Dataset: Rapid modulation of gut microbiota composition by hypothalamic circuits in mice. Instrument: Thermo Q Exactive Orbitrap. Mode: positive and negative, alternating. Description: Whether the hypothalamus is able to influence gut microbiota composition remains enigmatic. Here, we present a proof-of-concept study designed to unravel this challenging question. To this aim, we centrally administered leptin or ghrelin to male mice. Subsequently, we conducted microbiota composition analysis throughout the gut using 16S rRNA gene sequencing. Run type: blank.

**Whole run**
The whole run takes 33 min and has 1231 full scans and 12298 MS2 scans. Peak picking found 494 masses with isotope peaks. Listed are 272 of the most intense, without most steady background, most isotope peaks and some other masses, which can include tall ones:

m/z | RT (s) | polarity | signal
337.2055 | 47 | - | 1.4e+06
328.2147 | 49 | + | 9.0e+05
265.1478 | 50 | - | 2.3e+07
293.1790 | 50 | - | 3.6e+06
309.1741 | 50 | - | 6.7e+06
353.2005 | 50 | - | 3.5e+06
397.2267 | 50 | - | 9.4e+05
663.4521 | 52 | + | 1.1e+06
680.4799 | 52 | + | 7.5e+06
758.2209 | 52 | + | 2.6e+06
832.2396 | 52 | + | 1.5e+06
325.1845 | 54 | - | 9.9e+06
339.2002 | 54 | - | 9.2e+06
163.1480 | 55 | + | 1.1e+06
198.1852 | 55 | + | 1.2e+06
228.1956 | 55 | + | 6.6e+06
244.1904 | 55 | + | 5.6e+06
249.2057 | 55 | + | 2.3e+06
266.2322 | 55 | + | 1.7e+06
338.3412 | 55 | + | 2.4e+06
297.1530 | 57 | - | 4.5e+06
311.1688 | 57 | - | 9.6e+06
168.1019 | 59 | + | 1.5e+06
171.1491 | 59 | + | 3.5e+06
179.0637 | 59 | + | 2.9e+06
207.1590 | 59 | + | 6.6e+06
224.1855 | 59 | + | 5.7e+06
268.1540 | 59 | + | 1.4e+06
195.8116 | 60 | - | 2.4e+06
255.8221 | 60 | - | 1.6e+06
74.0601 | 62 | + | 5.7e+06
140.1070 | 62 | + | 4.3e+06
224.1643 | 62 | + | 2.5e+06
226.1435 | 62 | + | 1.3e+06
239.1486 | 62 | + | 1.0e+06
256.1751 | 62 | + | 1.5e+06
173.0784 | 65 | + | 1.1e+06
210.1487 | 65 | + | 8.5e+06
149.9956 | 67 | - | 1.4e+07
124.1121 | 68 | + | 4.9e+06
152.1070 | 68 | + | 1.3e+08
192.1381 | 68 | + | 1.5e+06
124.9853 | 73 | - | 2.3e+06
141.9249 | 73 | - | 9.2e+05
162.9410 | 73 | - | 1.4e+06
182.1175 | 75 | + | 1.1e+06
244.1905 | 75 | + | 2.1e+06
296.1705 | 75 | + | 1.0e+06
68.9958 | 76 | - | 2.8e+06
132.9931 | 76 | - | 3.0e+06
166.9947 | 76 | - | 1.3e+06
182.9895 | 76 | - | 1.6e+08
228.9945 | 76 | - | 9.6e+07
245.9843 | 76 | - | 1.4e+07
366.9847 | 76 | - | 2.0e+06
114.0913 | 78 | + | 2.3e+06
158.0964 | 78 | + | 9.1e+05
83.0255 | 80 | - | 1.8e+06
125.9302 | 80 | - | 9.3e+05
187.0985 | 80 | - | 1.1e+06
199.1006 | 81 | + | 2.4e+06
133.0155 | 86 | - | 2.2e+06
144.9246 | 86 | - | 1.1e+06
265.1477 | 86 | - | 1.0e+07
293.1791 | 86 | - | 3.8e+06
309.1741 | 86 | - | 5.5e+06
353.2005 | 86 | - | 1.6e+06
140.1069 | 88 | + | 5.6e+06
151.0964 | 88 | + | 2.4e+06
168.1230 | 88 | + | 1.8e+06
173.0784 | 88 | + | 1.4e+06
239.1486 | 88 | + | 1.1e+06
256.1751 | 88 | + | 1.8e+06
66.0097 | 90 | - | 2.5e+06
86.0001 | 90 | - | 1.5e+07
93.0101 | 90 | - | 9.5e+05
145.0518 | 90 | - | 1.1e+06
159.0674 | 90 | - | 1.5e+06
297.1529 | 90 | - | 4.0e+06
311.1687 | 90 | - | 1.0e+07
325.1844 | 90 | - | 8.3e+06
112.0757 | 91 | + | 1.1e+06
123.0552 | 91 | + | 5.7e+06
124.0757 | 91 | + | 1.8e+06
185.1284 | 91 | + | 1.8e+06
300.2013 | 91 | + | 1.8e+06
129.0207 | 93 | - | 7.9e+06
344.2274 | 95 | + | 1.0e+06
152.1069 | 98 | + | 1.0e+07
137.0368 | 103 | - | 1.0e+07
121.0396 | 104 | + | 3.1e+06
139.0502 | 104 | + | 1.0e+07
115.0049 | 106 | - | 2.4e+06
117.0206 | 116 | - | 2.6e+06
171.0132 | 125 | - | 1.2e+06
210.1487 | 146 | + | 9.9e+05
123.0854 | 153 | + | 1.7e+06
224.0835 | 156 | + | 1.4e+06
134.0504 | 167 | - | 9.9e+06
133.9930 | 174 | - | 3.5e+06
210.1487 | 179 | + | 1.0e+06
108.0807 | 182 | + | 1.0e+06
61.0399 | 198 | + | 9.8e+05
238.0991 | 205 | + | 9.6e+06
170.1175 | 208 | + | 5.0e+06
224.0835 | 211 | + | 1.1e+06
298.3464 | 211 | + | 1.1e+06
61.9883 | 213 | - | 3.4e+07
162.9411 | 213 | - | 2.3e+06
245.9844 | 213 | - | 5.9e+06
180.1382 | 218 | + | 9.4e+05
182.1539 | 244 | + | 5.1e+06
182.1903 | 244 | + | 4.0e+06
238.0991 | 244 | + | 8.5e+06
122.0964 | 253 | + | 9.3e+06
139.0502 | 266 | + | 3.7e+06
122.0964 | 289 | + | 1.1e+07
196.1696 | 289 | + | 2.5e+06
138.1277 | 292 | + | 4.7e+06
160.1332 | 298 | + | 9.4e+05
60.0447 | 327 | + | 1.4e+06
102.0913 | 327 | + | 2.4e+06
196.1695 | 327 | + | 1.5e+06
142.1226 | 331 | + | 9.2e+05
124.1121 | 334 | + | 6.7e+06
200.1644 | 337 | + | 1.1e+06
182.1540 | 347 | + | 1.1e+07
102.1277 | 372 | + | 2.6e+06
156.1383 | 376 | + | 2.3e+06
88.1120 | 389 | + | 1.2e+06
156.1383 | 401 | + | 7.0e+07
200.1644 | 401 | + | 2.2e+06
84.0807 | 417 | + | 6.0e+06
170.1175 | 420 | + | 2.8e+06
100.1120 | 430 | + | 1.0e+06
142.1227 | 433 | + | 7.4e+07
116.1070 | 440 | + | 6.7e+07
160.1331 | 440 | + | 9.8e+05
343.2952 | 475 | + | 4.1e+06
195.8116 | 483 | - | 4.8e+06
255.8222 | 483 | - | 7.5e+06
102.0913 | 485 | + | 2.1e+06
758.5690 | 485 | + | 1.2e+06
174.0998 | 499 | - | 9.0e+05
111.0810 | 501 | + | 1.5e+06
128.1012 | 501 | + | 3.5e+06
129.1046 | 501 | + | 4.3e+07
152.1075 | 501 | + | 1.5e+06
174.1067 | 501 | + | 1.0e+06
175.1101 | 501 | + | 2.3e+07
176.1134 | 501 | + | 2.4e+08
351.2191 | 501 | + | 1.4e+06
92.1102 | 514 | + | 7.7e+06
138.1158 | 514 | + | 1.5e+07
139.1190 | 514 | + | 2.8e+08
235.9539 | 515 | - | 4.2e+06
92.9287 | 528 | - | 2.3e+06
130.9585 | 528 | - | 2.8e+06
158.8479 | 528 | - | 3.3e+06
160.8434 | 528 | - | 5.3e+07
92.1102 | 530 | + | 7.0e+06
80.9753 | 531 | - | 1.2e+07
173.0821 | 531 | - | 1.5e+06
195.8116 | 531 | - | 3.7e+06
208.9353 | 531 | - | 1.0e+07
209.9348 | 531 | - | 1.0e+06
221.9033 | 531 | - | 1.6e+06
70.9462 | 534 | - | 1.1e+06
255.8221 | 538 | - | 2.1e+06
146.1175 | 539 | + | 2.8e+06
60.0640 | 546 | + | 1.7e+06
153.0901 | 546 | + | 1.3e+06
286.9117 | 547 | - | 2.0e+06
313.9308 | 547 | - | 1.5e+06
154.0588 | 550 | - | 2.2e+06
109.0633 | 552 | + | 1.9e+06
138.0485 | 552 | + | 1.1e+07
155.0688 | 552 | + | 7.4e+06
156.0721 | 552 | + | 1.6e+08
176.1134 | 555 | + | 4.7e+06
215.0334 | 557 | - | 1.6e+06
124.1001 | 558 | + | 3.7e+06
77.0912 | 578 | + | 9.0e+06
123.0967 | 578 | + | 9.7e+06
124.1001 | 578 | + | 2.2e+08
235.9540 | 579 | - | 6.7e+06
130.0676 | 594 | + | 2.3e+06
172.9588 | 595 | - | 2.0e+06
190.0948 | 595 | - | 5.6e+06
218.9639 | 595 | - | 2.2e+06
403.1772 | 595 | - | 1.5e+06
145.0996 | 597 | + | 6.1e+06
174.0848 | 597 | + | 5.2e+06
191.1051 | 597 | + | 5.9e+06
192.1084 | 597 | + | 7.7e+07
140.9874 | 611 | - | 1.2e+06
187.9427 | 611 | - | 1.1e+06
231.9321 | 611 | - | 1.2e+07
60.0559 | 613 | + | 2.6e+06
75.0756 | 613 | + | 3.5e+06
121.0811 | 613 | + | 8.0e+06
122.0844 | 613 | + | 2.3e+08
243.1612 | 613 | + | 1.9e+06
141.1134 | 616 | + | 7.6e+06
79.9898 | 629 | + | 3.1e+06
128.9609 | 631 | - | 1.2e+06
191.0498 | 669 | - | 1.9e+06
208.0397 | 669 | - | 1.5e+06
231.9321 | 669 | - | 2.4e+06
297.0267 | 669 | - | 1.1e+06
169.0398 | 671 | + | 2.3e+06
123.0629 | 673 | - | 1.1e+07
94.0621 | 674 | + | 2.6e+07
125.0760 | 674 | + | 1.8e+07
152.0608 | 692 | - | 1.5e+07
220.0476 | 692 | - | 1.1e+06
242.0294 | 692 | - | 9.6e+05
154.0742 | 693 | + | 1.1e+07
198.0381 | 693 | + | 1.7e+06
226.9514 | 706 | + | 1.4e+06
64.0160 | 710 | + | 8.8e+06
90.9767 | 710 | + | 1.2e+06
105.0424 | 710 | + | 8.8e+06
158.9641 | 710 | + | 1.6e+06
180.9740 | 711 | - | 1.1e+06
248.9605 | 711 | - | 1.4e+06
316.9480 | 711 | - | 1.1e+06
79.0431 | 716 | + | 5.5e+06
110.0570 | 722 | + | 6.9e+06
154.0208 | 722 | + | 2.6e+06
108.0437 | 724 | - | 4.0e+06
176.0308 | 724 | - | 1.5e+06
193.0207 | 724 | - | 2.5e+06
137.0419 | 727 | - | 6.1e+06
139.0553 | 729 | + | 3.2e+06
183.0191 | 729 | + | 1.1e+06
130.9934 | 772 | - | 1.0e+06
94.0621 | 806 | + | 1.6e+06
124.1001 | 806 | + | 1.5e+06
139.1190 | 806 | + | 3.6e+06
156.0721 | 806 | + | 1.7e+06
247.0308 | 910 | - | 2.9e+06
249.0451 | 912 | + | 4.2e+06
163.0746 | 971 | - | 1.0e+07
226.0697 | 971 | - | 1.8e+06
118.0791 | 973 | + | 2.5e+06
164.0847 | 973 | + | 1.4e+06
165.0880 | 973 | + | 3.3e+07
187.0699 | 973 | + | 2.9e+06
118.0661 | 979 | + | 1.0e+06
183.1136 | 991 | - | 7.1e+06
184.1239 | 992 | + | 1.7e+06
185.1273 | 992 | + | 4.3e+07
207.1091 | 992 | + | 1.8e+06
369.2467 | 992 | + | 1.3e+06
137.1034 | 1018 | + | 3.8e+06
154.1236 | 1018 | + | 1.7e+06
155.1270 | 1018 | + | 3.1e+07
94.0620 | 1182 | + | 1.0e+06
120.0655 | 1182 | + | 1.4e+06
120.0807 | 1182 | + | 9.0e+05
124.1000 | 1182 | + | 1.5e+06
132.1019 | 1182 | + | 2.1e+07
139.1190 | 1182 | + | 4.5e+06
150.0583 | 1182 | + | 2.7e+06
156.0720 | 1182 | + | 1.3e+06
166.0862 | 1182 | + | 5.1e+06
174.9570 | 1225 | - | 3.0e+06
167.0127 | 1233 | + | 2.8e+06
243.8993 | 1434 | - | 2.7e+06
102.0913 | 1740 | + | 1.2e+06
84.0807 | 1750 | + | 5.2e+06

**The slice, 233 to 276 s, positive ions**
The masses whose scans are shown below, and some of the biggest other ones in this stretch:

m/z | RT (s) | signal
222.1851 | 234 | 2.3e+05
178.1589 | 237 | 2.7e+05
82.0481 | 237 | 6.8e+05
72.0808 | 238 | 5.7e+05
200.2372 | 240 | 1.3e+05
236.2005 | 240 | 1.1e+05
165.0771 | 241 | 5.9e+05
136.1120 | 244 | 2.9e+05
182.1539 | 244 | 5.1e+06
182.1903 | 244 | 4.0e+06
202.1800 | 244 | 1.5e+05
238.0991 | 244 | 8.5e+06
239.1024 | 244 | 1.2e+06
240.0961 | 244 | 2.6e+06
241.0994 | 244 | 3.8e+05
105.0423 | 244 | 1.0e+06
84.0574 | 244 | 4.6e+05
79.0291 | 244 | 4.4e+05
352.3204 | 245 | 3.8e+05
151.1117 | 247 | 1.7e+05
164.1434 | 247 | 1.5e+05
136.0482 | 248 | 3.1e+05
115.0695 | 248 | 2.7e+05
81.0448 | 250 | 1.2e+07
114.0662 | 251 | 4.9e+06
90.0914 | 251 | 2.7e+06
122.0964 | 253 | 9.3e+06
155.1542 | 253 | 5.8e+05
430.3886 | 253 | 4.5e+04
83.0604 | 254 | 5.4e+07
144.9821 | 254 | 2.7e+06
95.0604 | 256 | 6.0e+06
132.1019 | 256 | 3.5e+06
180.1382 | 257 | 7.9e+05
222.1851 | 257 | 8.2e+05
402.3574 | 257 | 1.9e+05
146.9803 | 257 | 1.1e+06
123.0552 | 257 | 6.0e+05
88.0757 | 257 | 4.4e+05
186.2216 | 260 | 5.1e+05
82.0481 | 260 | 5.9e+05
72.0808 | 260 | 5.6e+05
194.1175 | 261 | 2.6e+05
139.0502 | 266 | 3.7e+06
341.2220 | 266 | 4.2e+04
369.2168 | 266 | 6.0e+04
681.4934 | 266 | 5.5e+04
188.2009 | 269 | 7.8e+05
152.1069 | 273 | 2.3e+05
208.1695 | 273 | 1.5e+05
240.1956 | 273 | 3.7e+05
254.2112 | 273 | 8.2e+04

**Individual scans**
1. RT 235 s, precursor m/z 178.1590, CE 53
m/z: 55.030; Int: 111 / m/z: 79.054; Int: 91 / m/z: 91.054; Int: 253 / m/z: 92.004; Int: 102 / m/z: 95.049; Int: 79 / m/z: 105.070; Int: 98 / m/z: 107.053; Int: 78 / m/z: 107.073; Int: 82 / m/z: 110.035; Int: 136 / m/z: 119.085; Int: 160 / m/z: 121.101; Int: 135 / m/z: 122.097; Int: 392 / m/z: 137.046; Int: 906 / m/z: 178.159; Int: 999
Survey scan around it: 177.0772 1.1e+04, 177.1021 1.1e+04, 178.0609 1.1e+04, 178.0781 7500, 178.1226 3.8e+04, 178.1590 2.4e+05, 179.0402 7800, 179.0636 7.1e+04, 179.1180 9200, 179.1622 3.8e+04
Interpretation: Best ion formula, uncertain: C12H20N+.

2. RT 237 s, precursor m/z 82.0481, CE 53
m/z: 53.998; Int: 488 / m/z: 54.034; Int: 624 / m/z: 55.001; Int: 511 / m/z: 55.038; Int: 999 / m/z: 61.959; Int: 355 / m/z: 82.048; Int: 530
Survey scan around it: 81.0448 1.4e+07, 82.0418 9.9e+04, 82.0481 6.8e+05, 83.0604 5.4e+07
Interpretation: Composition C4H5N2+; not identified further. The selected precursor is its M+1 isotope peak.

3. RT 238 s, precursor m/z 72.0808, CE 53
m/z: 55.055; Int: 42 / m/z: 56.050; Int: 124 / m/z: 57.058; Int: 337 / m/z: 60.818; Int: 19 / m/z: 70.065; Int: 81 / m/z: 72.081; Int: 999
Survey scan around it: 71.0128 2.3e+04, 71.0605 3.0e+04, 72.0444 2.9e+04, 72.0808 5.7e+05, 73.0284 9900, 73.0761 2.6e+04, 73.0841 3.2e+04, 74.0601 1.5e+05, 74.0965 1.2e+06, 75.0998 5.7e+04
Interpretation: Composition C4H10N+; not identified further. Estimated probability 1.00.
Peaks:
72.081 C4H10N+ precursor
56.050 C3H6N+ loss of CH4
55.055 C4H7+ loss of NH3

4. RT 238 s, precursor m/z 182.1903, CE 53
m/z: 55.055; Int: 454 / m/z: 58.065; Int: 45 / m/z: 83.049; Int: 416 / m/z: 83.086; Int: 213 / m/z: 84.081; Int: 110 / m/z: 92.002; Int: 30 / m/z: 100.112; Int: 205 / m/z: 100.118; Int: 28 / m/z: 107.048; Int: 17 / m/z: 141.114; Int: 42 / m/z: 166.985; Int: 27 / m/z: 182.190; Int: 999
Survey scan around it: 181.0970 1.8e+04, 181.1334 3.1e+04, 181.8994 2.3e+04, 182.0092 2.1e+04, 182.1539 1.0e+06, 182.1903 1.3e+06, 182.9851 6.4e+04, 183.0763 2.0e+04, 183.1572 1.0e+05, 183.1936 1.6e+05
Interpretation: Ion C12H24N+, likely [M+H]+ of C12H23N; structure open. Estimated probability 0.79.
Peaks:
182.190 C12H24N+ precursor
100.112 C6H14N+ loss of C6H10
84.081 C5H10N+ loss of C7H14
83.086 C6H11+ loss of C6H13N
58.065 C3H8N+ loss of C9H16
55.055 C4H7+ loss of C8H17N
Candidates for C12H23N [M+H]+, with the chance of each:
Dicyclohexylamine, C1CCC(NC2CCCCC2)CC1, p=0.14
other, p=0.86

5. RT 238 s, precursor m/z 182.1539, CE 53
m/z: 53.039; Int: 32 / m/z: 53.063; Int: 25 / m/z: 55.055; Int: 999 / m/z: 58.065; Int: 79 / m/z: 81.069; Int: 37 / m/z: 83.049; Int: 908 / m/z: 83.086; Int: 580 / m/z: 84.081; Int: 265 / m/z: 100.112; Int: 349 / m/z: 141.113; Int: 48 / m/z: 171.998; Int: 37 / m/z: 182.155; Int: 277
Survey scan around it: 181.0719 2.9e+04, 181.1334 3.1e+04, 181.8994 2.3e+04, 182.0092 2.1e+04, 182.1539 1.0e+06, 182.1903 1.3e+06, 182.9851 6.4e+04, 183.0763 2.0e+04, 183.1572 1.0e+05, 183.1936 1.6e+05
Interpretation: Ion C11H20NO+, likely [M+H]+ of C11H19NO; structure open. Estimated probability 0.73. The spectrum may be mixed.
Peaks:
182.155 C11H20NO+ precursor
100.112 C6H14N+ loss of C5H6O
84.081 C5H10N+ loss of C6H10O
83.086 C6H11+ loss of C5H9NO
83.049 C5H7O+ loss of C6H13N
58.065 C3H8N+ loss of C8H12O
55.055 C4H7+ loss of C7H13NO

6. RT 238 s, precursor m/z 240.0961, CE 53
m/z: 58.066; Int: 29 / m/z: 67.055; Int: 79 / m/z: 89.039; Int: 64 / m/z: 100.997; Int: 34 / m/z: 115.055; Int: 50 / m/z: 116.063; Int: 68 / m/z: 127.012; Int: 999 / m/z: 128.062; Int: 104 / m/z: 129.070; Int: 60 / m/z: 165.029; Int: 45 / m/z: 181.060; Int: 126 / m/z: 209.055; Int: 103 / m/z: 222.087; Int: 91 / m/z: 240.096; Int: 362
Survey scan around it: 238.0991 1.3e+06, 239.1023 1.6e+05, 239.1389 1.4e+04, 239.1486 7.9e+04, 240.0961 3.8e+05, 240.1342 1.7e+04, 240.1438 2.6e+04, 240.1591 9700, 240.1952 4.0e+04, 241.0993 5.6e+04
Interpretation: Composition C13H17ClNO+; not identified further. The selected precursor is its M+2 isotope peak.

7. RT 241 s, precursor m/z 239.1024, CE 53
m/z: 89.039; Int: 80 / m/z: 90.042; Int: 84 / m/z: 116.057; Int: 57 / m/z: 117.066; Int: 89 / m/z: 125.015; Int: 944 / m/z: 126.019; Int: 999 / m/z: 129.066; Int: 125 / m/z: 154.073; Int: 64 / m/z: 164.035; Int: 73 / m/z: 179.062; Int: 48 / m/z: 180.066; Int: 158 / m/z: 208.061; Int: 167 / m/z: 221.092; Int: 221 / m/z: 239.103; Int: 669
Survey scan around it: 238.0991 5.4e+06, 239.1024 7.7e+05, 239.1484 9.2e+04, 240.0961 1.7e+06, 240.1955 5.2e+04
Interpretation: Composition C13H17ClNO+; not identified further. The selected precursor is its M+1 isotope peak.

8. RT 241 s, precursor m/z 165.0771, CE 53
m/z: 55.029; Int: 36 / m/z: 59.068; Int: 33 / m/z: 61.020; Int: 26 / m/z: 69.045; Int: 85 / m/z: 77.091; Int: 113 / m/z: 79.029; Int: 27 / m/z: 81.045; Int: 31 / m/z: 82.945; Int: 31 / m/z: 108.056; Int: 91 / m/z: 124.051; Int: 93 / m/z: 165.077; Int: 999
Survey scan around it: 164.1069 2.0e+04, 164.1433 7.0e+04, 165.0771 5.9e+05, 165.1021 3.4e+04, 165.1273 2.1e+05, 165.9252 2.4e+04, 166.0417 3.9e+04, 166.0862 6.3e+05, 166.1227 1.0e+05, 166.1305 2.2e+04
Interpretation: Composition C7H9N4O+; not identified further. Estimated probability 0.97.
Peaks:
165.077 C7H9N4O+ precursor
124.051 C5H6N3O+ loss of C2H3N
108.056 C5H6N3+ loss of C2H3NO
81.045 C4H5N2+ loss of C3H4N2O
79.029 C4H3N2+ loss of C3H6N2O
69.045 C3H5N2+ loss of C4H4N2O
55.029 C2H3N2+ loss of C5H6N2O

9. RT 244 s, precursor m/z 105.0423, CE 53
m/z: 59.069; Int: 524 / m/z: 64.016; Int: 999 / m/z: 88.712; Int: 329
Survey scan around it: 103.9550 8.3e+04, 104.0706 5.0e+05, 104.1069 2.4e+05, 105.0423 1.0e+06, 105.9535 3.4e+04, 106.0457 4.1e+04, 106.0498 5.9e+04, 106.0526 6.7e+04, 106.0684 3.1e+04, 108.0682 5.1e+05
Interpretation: Best ion formula, uncertain: C4H6N2Na+. Estimated probability 0.65.
Peaks:
64.016 C2H3NNa+ loss of C2H3N

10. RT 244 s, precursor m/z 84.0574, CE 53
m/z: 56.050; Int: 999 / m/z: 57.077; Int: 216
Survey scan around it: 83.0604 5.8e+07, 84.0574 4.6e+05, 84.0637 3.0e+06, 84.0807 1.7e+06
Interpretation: Composition C3H6N3+; not identified further. The spectrum may be mixed.

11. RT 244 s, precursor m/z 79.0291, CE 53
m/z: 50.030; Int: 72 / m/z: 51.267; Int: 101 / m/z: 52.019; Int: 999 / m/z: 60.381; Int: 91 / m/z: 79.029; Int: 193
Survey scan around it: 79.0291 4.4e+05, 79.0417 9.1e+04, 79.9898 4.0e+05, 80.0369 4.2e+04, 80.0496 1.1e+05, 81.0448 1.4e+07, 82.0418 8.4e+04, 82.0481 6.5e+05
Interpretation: Ion C4H3N2+, likely [M+H]+ of C4H2N2; structure open. A better scan would help confirm this. Estimated probability 0.89.
Peaks:
79.029 C4H3N2+ precursor
52.019 C3H2N+ loss of HCN

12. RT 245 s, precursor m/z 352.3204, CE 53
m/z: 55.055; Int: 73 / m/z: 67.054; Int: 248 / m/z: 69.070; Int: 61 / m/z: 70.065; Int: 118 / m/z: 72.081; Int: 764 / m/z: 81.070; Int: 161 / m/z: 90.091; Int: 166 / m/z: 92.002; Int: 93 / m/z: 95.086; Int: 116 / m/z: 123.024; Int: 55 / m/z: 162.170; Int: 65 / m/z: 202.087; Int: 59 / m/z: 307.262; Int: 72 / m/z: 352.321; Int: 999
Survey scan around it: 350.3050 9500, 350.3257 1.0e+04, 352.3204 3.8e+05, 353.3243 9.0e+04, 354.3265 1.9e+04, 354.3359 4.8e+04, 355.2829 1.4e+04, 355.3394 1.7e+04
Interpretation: [M+H]+ of C22H41NO2; a weak lead is 2-(dimethylamino)ethyl (9Z,12Z)-octadeca-9,12-dienoate, CCCCCC=CCC=CCCCCCCCC(=O)OCCN(C)C or something close to it. Estimated probability 0.54. Likely class: Fatty Acyls.
Peaks:
352.321 C22H42NO2+ precursor
95.086 C7H11+
90.091 C4H12NO+
81.070 C6H9+
72.081 C4H10N+
70.065 C4H8N+
69.070 C5H9+
67.054 C5H7+
55.055 C4H7+

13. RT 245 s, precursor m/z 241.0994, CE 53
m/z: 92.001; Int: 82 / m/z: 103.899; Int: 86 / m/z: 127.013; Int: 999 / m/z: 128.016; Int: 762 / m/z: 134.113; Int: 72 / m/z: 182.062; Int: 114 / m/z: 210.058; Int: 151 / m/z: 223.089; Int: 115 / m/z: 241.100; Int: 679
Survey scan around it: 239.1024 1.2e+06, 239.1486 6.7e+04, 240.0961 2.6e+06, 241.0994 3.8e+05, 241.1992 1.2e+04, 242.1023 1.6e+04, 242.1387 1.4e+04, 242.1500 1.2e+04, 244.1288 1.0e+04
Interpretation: Mass differences fit H2O to 223.089, CH5N to 210.058.

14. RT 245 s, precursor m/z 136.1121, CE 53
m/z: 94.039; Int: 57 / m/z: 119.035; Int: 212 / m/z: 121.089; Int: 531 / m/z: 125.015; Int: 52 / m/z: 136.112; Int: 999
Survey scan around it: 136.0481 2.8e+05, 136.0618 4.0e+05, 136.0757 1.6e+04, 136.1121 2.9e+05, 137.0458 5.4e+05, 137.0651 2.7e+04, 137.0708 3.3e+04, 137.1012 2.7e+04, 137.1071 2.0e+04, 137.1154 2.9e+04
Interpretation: Composition C9H14N+; not identified further. Estimated probability 1.00.
Peaks:
136.112 C9H14N+ precursor
121.089 C8H11N+•

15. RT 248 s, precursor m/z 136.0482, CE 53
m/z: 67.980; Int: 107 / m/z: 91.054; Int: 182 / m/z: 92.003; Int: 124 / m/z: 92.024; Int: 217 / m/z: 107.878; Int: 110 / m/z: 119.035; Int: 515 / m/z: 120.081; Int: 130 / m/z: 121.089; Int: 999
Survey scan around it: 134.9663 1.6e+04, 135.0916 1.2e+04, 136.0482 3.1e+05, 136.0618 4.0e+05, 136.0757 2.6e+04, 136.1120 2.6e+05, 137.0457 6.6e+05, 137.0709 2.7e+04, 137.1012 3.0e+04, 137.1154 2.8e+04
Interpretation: Best ion formula, uncertain: C4H7N3NaO+. Another ion of the same compound would help confirm this. The spectrum may be mixed.

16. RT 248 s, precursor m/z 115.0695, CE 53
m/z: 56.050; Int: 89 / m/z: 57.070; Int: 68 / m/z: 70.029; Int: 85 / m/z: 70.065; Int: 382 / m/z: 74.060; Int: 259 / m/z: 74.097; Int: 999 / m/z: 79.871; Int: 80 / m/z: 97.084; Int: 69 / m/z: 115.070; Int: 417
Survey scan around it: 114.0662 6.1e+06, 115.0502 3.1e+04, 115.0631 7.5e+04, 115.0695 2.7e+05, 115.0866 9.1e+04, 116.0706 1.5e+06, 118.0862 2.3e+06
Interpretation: Composition C4H8N3O+; not identified further. The selected precursor is its M+1 isotope peak.

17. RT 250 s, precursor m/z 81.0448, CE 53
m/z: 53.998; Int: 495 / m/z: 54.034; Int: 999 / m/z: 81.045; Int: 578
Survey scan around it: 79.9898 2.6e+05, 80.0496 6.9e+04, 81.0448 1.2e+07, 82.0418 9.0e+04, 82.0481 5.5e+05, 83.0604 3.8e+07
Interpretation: Ion C4H5N2+, likely [M+H]+ of C4H4N2; structure open. Estimated probability 0.76.
Peaks:
81.045 C4H5N2+ precursor
54.034 C3H4N+ loss of HCN
Candidates for C4H4N2 [M+H]+, with the chance of each:
Pyrimidine, c1cncnc1, p=0.35
Pyrazine, c1cnccn1, p=0.10
Pyridazine, c1ccnnc1, p=0.05
other, p=0.50

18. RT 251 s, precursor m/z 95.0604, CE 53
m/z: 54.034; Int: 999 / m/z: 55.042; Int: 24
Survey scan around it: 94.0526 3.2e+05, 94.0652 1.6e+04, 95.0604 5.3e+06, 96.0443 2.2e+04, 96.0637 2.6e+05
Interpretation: Composition C5H7N2+; not identified further. Estimated probability 1.00.
Peaks:
54.034 C3H4N+ loss of C2H3N

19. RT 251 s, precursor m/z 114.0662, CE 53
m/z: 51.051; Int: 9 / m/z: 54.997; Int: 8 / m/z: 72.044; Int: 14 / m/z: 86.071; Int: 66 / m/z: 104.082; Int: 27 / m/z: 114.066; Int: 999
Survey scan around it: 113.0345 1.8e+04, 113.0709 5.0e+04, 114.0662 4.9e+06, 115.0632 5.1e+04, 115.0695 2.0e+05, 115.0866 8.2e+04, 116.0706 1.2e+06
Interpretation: Ion C4H8N3O+, likely [M+H]+ of C4H7N3O; structure open. Estimated probability 0.90.
Peaks:
114.066 C4H8N3O+ precursor
86.071 C3H8N3+ loss of CO
72.044 C3H6NO+ loss of CH2N2
Candidates for C4H7N3O [M+H]+, with the chance of each:
Creatinine, Cn1cc(O)nc1N, p=0.20
other, p=0.80

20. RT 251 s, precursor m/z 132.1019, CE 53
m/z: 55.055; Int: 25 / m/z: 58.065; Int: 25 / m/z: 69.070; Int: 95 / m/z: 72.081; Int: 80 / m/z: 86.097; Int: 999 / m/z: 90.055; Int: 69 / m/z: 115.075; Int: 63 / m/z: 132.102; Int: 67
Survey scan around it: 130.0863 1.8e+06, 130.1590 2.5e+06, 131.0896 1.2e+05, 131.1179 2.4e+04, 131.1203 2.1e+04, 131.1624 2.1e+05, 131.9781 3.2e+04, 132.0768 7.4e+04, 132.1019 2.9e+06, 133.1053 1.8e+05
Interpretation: [M+H]+ of C6H13NO2; a weak lead is Leucine, CC(C)CC(N)C(=O)O or something close to it. Estimated probability 0.54. Likely class: Carboxylic acids and derivatives.
Peaks:
132.102 C6H14NO2+ precursor
115.075 C6H11O2+ loss of NH3
90.055 C3H8NO2+ loss of C3H6
86.097 C5H12N+ loss of CH2O2
72.081 C4H10N+ loss of C2H4O2
69.070 C5H9+ loss of CH5NO2
Candidates for C6H13NO2 [M+H]+, with the chance of each:
Leucine, CC(C)CC(N)C(=O)O, p=0.28
Isoleucine, CCC(C)C(N)C(=O)O, p=0.09
other, p=0.63

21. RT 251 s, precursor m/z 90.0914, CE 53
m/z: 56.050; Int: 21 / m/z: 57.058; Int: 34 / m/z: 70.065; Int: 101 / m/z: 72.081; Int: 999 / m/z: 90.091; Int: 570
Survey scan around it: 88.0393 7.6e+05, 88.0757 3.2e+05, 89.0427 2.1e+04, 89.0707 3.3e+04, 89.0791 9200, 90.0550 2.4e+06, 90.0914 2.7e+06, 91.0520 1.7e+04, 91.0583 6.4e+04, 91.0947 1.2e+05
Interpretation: [M+H]+ of C4H11NO, probably Dimethylethanolamine, CN(C)CCO. Estimated probability 0.77. Likely class: Organonitrogen compounds.
Peaks:
90.091 C4H12NO+ precursor
72.081 C4H10N+ loss of H2O
Candidates for C4H11NO [M+H]+, with the chance of each:
Dimethylethanolamine, CN(C)CCO, p=0.77
other, p=0.23

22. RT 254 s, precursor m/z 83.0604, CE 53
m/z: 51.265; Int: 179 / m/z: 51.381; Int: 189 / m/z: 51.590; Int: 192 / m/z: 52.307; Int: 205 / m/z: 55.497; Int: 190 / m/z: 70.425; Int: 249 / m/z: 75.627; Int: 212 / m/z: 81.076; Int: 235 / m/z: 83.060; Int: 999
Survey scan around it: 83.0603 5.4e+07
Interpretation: Composition C4H7N2+; not identified further. A better scan would help confirm this. Some main peaks are unassigned, so the spectrum may be mixed.

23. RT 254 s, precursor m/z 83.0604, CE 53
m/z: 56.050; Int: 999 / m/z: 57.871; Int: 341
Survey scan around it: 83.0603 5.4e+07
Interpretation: Ion C4H7N2+, likely [M+H]+ of C4H6N2; structure open. A better scan would help confirm this. Estimated probability 0.90.
Peaks:
56.050 C3H6N+ loss of HCN
Candidates for C4H6N2 [M+H]+, with the chance of each:
Fomepizole, Cc1cn[nH]c1, p=0.34
4-methylimidazole, Cc1cnc[nH]1, p=0.06
other, p=0.60

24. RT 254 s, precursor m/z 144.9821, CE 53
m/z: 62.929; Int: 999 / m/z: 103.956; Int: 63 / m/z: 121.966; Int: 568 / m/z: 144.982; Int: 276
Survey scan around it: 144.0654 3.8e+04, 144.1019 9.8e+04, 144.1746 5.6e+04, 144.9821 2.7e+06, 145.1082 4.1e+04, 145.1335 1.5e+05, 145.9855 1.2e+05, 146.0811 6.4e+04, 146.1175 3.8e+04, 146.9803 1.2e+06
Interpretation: Reads as inorganic or metal-containing ion. Estimated probability 0.80.

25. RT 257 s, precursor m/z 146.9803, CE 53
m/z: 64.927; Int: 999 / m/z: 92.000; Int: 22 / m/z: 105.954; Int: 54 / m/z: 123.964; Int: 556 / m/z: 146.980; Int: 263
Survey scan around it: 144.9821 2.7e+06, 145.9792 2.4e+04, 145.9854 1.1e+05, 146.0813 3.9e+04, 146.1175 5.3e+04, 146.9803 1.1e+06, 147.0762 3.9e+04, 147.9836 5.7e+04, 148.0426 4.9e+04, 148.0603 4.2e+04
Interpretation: Reads as inorganic or metal-containing ion. Estimated probability 0.80.

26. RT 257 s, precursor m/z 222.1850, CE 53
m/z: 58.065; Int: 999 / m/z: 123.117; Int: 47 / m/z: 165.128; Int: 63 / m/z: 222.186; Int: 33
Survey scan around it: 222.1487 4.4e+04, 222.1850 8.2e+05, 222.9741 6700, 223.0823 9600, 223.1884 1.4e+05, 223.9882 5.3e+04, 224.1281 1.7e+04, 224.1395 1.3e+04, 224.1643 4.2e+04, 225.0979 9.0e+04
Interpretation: Composition C14H24NO+; not identified further. Estimated probability 0.98.
Peaks:
222.186 C14H24NO+ precursor
165.128 C11H17O+ loss of C3H7N
123.117 C9H15+ loss of C5H9NO
58.065 C3H8N+ loss of C11H16O

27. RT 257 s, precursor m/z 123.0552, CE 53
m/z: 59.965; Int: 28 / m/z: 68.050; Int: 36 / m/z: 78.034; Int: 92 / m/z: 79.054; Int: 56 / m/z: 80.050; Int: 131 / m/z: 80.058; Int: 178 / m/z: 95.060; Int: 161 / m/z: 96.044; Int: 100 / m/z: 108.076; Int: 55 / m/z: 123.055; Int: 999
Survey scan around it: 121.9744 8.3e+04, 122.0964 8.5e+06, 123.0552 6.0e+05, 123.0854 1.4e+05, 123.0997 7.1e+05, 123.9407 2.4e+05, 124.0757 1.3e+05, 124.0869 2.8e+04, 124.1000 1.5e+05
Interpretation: Ion C6H7N2O+, likely [M+H]+ of C6H6N2O; structure open. Estimated probability 0.98. The spectrum may be mixed.
Peaks:
123.055 C6H7N2O+ precursor
96.044 C5H6NO+ loss of HCN
95.060 C5H7N2+ loss of CO
80.050 C5H6N+ loss of HNCO
78.034 C5H4N+ loss of CH3NO
68.050 C4H6N+ loss of C2HNO
Candidates for C6H6N2O [M+H]+, with the chance of each:
Nicotinamide, NC(=O)c1cccnc1, p=0.13
Isonicotinamide, NC(=O)c1ccncc1, p=0.13
4,5-dihydro-1H-pyrrolo[3,4-b]pyrrol-6-one, O=C1NCc2cc[nH]c21, p=0.04
other, p=0.70

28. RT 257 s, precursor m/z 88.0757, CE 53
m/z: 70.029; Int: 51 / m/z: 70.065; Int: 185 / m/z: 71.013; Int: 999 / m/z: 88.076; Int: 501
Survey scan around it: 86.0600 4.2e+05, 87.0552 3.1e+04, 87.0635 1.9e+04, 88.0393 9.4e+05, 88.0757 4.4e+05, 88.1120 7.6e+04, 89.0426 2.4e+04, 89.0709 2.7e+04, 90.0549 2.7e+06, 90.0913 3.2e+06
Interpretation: Composition C4H10NO+; not identified further. A better scan would help confirm this. Some main peaks are unassigned, so the spectrum may be mixed. The spectrum may be mixed.

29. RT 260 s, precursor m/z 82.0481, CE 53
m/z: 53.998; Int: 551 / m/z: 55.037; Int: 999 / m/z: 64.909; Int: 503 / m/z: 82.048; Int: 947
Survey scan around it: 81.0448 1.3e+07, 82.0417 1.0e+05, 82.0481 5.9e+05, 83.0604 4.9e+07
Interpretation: Composition C4H5N2+; not identified further. The selected precursor is its M+1 isotope peak.

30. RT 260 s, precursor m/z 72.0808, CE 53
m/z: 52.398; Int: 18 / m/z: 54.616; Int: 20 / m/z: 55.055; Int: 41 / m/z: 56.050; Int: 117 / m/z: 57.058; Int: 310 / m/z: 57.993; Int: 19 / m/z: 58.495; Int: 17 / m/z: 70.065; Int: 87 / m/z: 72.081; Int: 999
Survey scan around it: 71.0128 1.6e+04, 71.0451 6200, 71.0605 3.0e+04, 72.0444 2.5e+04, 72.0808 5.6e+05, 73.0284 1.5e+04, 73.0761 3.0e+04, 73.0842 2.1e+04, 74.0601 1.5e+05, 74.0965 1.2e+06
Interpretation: Composition C4H10N+; not identified further. Estimated probability 1.00.
Peaks:
72.081 C4H10N+ precursor
56.050 C3H6N+ loss of CH4
55.055 C4H7+ loss of NH3

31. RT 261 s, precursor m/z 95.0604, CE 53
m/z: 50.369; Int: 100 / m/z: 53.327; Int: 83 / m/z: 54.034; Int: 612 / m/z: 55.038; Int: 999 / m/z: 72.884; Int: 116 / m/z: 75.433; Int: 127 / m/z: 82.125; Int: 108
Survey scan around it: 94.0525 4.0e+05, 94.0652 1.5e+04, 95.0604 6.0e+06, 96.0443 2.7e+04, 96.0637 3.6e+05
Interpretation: Composition C5H7N2+; not identified further. May be an in-source fragment. Some main peaks are unassigned, so the spectrum may be mixed.

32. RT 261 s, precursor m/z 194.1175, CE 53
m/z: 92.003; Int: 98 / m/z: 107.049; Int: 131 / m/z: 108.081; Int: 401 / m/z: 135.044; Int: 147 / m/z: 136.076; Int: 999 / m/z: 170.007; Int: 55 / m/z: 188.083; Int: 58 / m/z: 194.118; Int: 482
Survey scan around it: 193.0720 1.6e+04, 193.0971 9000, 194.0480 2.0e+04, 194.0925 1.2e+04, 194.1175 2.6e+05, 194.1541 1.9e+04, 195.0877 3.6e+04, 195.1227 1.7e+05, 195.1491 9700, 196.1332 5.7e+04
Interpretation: Mass differences fit C3H9N to 135.044.

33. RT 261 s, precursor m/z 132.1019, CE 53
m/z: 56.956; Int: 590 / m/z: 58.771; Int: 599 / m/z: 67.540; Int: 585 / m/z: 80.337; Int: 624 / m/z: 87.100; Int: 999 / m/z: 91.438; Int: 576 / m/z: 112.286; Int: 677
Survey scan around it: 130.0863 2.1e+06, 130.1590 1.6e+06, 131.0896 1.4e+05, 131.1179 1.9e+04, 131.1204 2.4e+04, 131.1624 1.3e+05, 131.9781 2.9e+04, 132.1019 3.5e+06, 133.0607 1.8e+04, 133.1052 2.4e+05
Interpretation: Best ion formula, uncertain: C6H14NO2+. A better scan would help confirm this. Some main peaks are unassigned, so the spectrum may be mixed.

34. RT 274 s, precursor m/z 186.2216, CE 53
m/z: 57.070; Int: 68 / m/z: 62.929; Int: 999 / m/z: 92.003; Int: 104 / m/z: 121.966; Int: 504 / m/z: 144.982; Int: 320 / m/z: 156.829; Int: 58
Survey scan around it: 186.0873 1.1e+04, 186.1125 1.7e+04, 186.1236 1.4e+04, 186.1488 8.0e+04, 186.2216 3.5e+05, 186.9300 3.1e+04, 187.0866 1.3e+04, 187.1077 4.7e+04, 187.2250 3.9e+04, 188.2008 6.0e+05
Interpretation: Composition C12H28N+; not identified further. Some main peaks are unassigned, so the spectrum may be mixed.

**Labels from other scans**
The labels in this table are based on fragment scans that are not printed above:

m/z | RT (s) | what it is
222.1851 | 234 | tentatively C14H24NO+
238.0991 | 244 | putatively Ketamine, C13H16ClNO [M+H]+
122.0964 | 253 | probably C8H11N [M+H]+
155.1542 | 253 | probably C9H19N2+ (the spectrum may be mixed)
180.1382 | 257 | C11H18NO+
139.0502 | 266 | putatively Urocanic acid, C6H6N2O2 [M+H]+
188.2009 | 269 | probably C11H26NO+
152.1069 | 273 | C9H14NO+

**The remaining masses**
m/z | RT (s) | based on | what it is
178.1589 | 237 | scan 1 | tentatively C12H20N+
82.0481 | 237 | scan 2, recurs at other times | perhaps an isotope peak of C4H5N2+ (perhaps background, or a peak's tail)
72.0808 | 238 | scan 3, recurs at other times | C4H10N+ (perhaps background, or a peak's tail)
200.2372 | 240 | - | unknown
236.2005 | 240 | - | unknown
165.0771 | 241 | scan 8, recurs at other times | C7H9N4O+ (perhaps background, or a peak's tail)
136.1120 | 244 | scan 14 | C9H14N+
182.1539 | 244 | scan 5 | probably C11H19NO [M+H]+ (the spectrum may be mixed)
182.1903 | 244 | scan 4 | probably C12H23N [M+H]+
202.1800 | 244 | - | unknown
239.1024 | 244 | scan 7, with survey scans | probably an isotope peak of 238.0991
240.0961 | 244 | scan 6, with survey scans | probably an isotope peak of 238.0991
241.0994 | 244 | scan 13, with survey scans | probably an isotope peak of 238.0991
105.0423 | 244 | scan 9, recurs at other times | tentatively C4H6N2Na+ (perhaps background, or a peak's tail)
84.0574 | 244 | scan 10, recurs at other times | probably C3H6N3+ (the spectrum may be mixed) (perhaps background, or a peak's tail)
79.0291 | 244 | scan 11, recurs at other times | probably C4H2N2 [M+H]+ (perhaps background, or a peak's tail)
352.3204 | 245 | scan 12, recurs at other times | tentatively 2-(dimethylamino)ethyl (9Z,12Z)-octadeca-9,12-dienoate or an isomer, C22H41NO2 [M+H]+ (perhaps background, or a peak's tail)
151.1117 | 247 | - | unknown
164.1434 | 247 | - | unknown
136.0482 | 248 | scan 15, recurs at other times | tentatively C4H7N3NaO+ (the spectrum may be mixed) (perhaps background, or a peak's tail)
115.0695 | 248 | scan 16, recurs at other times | perhaps an isotope peak of C4H8N3O+ (perhaps background, or a peak's tail)
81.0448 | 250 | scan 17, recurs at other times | probably C4H4N2 [M+H]+ (perhaps background, or a peak's tail)
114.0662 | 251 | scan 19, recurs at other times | probably C4H7N3O [M+H]+ (perhaps background, or a peak's tail)
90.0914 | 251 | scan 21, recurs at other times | likely Dimethylethanolamine, C4H11NO [M+H]+ (perhaps background, or a peak's tail)
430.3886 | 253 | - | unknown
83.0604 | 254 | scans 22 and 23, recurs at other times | probably C4H6N2 [M+H]+ (perhaps background, or a peak's tail)
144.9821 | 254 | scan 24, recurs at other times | probably an inorganic or metal-containing ion (perhaps background, or a peak's tail)
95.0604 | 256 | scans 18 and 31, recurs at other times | C5H7N2+ (perhaps background, or a peak's tail)
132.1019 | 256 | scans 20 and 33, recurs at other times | tentatively Leucine or an isomer, C6H13NO2 [M+H]+ (perhaps background, or a peak's tail)
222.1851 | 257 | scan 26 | C14H24NO+
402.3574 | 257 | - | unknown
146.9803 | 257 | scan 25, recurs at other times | probably an inorganic or metal-containing ion (perhaps background, or a peak's tail)
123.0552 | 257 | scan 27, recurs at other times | probably C6H6N2O [M+H]+ (the spectrum may be mixed) (perhaps background, or a peak's tail)
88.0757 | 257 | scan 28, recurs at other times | probably C4H10NO+ (the spectrum may be mixed) (perhaps background, or a peak's tail)
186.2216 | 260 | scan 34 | probably C12H28N+ (the spectrum may be mixed)
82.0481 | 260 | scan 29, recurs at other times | perhaps an isotope peak of C4H5N2+ (perhaps background, or a peak's tail)
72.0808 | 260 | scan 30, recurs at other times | C4H10N+ (perhaps background, or a peak's tail)
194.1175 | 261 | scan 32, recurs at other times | unknown (perhaps background, or a peak's tail)
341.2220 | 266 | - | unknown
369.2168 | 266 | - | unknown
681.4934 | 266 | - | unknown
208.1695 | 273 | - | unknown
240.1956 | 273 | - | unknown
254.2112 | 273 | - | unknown